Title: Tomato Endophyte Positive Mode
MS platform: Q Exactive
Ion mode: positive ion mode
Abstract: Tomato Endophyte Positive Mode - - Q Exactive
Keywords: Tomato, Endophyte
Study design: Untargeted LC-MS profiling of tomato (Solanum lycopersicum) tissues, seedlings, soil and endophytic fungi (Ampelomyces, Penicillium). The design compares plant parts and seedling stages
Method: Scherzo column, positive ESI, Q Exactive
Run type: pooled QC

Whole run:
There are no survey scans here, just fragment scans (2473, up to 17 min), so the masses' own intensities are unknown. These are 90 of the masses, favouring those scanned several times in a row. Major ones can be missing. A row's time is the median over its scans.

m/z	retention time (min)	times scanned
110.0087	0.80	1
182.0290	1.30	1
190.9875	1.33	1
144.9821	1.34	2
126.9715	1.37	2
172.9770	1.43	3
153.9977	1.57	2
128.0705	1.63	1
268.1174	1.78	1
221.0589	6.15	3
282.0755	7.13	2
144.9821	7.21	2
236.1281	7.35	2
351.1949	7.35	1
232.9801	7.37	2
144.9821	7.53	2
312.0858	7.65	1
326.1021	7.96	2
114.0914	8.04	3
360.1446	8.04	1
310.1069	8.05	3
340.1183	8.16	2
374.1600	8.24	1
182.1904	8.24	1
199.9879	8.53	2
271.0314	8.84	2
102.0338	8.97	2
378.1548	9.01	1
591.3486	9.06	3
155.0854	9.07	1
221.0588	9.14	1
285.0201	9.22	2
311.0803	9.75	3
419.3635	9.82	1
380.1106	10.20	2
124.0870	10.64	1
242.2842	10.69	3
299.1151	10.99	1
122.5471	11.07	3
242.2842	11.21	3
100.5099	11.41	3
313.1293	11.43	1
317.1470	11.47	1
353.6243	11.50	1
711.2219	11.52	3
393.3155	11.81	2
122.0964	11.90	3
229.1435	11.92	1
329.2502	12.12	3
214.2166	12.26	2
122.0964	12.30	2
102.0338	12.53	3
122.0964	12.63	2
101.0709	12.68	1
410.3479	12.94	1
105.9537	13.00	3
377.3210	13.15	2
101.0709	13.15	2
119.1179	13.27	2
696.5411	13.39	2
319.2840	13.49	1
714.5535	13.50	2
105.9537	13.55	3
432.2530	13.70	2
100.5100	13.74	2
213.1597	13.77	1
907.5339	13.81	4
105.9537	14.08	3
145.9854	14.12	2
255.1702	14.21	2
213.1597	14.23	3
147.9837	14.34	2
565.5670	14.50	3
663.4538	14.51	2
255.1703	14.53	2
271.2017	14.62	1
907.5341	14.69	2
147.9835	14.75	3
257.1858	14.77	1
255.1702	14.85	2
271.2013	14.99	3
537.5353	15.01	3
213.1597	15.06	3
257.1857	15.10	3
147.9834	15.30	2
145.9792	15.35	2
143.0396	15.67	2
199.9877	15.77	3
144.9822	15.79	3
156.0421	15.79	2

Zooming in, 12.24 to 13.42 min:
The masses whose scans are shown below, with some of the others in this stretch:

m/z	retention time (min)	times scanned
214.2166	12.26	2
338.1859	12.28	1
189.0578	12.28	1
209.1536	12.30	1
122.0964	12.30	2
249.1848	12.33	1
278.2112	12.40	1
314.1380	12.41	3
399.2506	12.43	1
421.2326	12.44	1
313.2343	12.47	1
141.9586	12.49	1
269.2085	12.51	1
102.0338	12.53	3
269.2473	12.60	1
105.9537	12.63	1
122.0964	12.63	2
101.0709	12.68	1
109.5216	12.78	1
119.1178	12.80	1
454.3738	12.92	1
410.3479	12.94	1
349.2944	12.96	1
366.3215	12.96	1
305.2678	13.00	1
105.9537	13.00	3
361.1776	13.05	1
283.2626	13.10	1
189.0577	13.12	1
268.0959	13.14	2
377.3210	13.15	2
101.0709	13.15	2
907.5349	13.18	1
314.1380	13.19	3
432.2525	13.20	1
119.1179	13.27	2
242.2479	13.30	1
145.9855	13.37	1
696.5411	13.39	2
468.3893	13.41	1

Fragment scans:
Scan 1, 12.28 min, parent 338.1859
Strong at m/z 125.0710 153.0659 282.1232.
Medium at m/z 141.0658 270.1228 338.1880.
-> Ion C20H24N3O2+, likely [M+H]+ of C20H23N3O2; structure open. Confidence 0.79.
Peak assignments:
  338.1880: precursor
  282.1232: C16H16N3O2+ loss of C4H8
  270.1228: C15H16N3O2+ loss of C5H8
  153.0659: C7H9N2O2+ loss of C13H15N
  141.0658: C6H9N2O2+ loss of C14H15N
  125.0710: C6H9N2O+
Structure candidates for C20H23N3O2 [M+H]+, most likely first:
  Astepyrazinol A, COc1nc(C)c(=O)[nH]c1Cc1c[nH]c2c(CC=C(C)C)cccc12 (50%)
  something else (50%)

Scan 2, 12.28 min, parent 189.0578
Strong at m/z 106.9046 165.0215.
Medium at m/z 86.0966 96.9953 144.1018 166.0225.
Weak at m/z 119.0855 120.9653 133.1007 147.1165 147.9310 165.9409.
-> No annotation.

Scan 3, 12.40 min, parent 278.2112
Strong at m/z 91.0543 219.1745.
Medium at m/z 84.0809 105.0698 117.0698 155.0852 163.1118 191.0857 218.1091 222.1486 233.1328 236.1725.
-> The ion is C17H28NO2+. Confidence 0.99.
Peak assignments:
  222.1486: C13H20NO2+ loss of C4H8
  219.1745: C15H23O+ loss of C2H5NO
  163.1118: C11H15O+ loss of C6H13NO
  117.0698: C9H9+ loss of C8H19NO2
  105.0698: C8H9+ loss of C9H19NO2
  91.0543: C7H7+ loss of C10H21NO2
  84.0809: C5H10N+ loss of C12H18O2

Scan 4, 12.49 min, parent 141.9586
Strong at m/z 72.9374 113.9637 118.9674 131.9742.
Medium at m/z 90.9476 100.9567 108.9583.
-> Likely chromium adduct ion: CrC2H4NO3+. Confidence 0.67.

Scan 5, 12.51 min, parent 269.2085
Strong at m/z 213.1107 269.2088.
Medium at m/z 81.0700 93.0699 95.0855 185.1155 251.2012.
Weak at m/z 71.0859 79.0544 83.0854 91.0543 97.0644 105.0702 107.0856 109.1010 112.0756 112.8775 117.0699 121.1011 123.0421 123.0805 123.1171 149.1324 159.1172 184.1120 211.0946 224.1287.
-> Unknown.

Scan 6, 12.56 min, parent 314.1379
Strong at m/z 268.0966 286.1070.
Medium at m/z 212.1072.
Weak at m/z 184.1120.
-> Likely Coumarin 314, CCOC(=O)c1cc2cc3c4c(c2oc1=O)CCCN4CCC3 (C18H19NO4, [M+H]+). Confidence 0.89. Likely class: Coumarins and derivatives.
Peak assignments:
  286.1070: C16H16NO4+ loss of C2H4
  268.0966: C16H14NO3+ loss of C2H6O
  212.1072: C14H14NO+ loss of C4H6O3
  184.1120: C13H14N+ loss of C5H6O4
Structure candidates for C18H19NO4 [M+H]+, most likely first:
  Coumarin 314, CCOC(=O)c1cc2cc3c4c(c2oc1=O)CCCN4CCC3 (89%)
  something else (11%)

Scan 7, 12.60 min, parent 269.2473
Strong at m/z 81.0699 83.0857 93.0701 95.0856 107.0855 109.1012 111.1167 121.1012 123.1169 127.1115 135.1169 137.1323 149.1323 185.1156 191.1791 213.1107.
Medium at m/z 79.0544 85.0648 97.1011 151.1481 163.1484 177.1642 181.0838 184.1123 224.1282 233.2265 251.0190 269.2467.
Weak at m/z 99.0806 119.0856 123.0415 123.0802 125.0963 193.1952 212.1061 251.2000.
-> Ion C17H33O2+, likely [M+H]+ of C17H32O2; structure open. Confidence 0.82.
Peak assignments:
  269.2467: precursor
  233.2265: C17H29+ loss of 2 H2O
  191.1791: C14H23+
  151.1481: C11H19+ loss of C6H14O2
  137.1323: C10H17+ loss of C7H16O2
  135.1169: C10H15+
  127.1115: C8H15O+ loss of C9H18O
  125.0963: C8H13O+ loss of C9H20O
  123.1169: C9H15+ loss of C8H18O2
  123.0802: C8H11O+
  121.1012: C9H13+
  111.1167: C8H15+ loss of C9H18O2
  109.1012: C8H13+ loss of C9H20O2
  107.0855: C8H11+
  97.1011: C7H13+ loss of C10H20O2
  95.0856: C7H11+ loss of C10H22O2
  93.0701: C7H9+
  85.0648: C5H9O+ loss of C12H24O
  83.0857: C6H11+ loss of C11H22O2
  81.0699: C6H9+ loss of C11H24O2
  79.0544: C6H7+

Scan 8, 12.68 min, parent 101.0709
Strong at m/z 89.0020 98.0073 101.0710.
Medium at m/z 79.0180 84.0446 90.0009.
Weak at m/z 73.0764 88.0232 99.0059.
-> Best ion formula, uncertain: C4H9N2O+. The call may need more than this one scan.

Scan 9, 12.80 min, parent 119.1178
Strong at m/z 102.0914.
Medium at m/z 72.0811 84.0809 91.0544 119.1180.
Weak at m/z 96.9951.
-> Ion C5H15N2O+, likely [M+H]+ of C5H14N2O; structure open. Confidence 0.80.
Peak assignments:
  119.1180: precursor
  102.0914: C5H12NO+ loss of NH3
  84.0809: C5H10N+ loss of H2O + NH3
  72.0811: C4H10N+ loss of CH5NO

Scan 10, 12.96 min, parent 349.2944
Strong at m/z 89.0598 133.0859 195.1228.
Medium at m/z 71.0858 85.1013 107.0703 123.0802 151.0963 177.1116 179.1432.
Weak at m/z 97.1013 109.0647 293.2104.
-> Ion C19H41O5+, likely [M+H]+ of C19H40O5; structure open. Confidence 0.97. Likely class: Organooxygen compounds.
Peak assignments:
  195.1228: C8H19O5+ loss of C11H22
  179.1432: C12H19O+
  151.0963: C6H15O4+ loss of C13H26O
  123.0802: C8H11O+
  107.0703: C4H11O3+
  85.1013: C6H13+
  71.0858: C5H11+

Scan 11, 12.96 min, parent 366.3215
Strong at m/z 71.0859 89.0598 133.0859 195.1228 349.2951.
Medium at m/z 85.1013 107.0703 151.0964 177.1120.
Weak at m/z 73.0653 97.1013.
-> Elutes with scan 10, and together they fit one molecule, C19H40O5, as [M+H]+ there and [M+NH4]+ here. The ion is then C19H44NO5+.
Peak assignments:
  349.2951: C19H41O5+ loss of NH3
  195.1228: C8H19O5+ loss of C11H25N
  151.0964: C6H15O4+
  107.0703: C4H11O3+
  85.1013: C6H13+
  71.0859: C5H11+
Structure candidates for C19H40O5 [M+NH4]+, most likely first:
  2-[2-[2-(2-undecoxyethoxy)ethoxy]ethoxy]ethanol, CCCCCCCCCCCOCCOCCOCCOCCO (49%)
  something else (51%)

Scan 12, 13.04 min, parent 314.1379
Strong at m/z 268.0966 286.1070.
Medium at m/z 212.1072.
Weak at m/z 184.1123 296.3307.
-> Best structure, with high confidence: Coumarin 314, CCOC(=O)c1cc2cc3c4c(c2oc1=O)CCCN4CCC3 (C18H19NO4, [M+H]+). Confidence 0.94. Likely class: Coumarins and derivatives.
Peak assignments:
  286.1070: C16H16NO4+ loss of C2H4
  268.0966: C16H14NO3+ loss of C2H6O
  212.1072: C14H14NO+ loss of C4H6O3
  184.1123: C13H14N+ loss of C5H6O4
Structure candidates for C18H19NO4 [M+H]+, most likely first:
  Coumarin 314, CCOC(=O)c1cc2cc3c4c(c2oc1=O)CCCN4CCC3 (94%)
  something else (6%)

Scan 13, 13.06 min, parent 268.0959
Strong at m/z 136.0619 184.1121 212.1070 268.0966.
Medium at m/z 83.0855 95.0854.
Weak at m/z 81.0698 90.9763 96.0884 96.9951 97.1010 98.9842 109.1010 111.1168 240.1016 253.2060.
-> The ion is C16H14NO3+. Confidence 1.00. Likely class: Coumarins and derivatives.
Peak assignments:
  268.0966: precursor
  240.1016: C15H14NO2+ loss of CO
  212.1070: C14H14NO+ loss of C2O2
  184.1121: C13H14N+ loss of C3O3
  81.0698: C6H9+ loss of C10H5NO3

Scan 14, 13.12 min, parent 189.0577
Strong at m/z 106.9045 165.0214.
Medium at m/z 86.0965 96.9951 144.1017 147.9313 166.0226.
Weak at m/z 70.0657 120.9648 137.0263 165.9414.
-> Not annotated.

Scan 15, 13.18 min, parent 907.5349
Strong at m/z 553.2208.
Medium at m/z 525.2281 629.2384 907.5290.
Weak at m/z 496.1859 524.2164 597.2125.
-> Best ion formula, uncertain: C55H72N4NaO6+. Confidence 0.63.
Peak assignments:
  907.5290: precursor
  553.2208: C33H30N4NaO3+

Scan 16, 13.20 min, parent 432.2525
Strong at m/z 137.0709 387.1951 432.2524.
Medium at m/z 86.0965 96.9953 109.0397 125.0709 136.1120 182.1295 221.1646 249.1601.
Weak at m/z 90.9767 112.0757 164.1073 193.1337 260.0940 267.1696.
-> Precursor loses C2H7N to 387.1951. Tentative formulas, best first: C20H38N3O5S+ 0.67. Top candidate: [M+H]+ of C20H37N3O5S. Under C20H38N3O5S+: assigned product ions: 387.1951 C18H31N2O5S+, 267.1696 C14H23N2O3+, 249.1601 C14H21N2O2+, 221.1646 C13H21N2O+, 193.1337 C11H17N2O+, 182.1295 C9H16N3O+, 164.1073 C10H14NO+, 137.0709 C7H9N2O+, 136.1120 C9H14N+, 125.0709 C6H9N2O+, 112.0757 C6H10NO+, 109.0397 C5H5N2O+, 96.9953 CH5O3S+, 86.0965 C5H12N+.

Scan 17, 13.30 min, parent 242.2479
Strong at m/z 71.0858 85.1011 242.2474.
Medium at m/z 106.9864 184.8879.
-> The ion is C15H32NO+. Confidence 0.99.
Peak assignments:
  242.2474: precursor
  85.1011: C6H13+ loss of C9H19NO
  71.0858: C5H11+ loss of C10H21NO

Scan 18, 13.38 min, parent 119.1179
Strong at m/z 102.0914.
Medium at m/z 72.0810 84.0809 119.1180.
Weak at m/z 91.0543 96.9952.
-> Ion C5H15N2O+, likely [M+H]+ of C5H14N2O; structure open. Confidence 0.80.
Peak assignments:
  119.1180: precursor
  102.0914: C5H12NO+ loss of NH3
  84.0809: C5H10N+ loss of H2O + NH3
  72.0810: C4H10N+ loss of CH5NO

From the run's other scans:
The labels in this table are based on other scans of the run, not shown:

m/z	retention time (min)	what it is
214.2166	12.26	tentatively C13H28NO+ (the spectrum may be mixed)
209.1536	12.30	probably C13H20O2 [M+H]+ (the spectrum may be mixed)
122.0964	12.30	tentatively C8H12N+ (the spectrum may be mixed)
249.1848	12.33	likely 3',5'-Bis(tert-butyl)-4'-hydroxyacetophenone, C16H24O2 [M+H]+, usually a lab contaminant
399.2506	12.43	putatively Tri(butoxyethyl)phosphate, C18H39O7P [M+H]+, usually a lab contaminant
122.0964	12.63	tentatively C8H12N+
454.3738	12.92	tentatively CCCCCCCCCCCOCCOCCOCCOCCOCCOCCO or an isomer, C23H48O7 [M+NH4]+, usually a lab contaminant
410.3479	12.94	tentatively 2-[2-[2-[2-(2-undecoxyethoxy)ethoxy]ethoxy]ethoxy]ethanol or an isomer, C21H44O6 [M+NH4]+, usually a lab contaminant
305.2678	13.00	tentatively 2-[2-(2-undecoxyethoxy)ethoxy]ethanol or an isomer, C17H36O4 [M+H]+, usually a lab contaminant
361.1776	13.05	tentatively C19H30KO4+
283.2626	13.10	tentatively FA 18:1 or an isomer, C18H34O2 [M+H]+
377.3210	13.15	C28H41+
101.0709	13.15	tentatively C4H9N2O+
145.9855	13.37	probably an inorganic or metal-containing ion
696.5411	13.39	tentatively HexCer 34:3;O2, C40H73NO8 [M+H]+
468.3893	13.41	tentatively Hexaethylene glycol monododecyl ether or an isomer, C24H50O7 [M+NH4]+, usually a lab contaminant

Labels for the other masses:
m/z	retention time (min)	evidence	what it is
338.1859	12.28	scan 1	probably C20H23N3O2 [M+H]+
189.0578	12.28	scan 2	unknown
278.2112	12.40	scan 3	C17H28NO2+
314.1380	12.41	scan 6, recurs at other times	likely Coumarin 314, C18H19NO4 [M+H]+, usually a lab contaminant (perhaps background, or a peak's tail)
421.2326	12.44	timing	probably [M+Na]+ of the molecule that gives 399.2506 (putatively Tri(butoxyethyl)phosphate), usually a lab contaminant
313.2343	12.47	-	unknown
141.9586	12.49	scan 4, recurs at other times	probably a chromium adduct ion (perhaps background, or a peak's tail)
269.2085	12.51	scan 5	unknown
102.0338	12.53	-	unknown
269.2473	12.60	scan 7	probably C17H32O2 [M+H]+
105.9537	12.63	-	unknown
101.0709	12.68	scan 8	tentatively C4H9N2O+
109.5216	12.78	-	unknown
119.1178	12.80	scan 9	probably C5H14N2O [M+H]+
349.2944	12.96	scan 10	probably C19H40O5 [M+H]+
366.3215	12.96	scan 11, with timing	probably [M+NH4]+ of the molecule that gives 349.2944 (C19H40O5)
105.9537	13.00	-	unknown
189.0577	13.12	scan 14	unknown
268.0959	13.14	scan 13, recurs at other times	C16H14NO3+ (perhaps background, or a peak's tail)
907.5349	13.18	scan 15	tentatively C55H72N4NaO6+
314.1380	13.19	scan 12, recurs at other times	Coumarin 314, C18H19NO4 [M+H]+, usually a lab contaminant (perhaps background, or a peak's tail)
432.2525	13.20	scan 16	unknown
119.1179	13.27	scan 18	probably C5H14N2O [M+H]+
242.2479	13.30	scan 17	C15H32NO+

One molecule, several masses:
- At 12.43 min, 2 masses probably come from one molecule, putatively Tri(butoxyethyl)phosphate (C18H39O7P), usually a lab contaminant: 399.2506 [M+H]+ and 421.2326 [M+Na]+.
- At 12.96 min, 2 masses probably come from one molecule, C19H40O5: 349.2944 [M+H]+ and 366.3215 [M+NH4]+.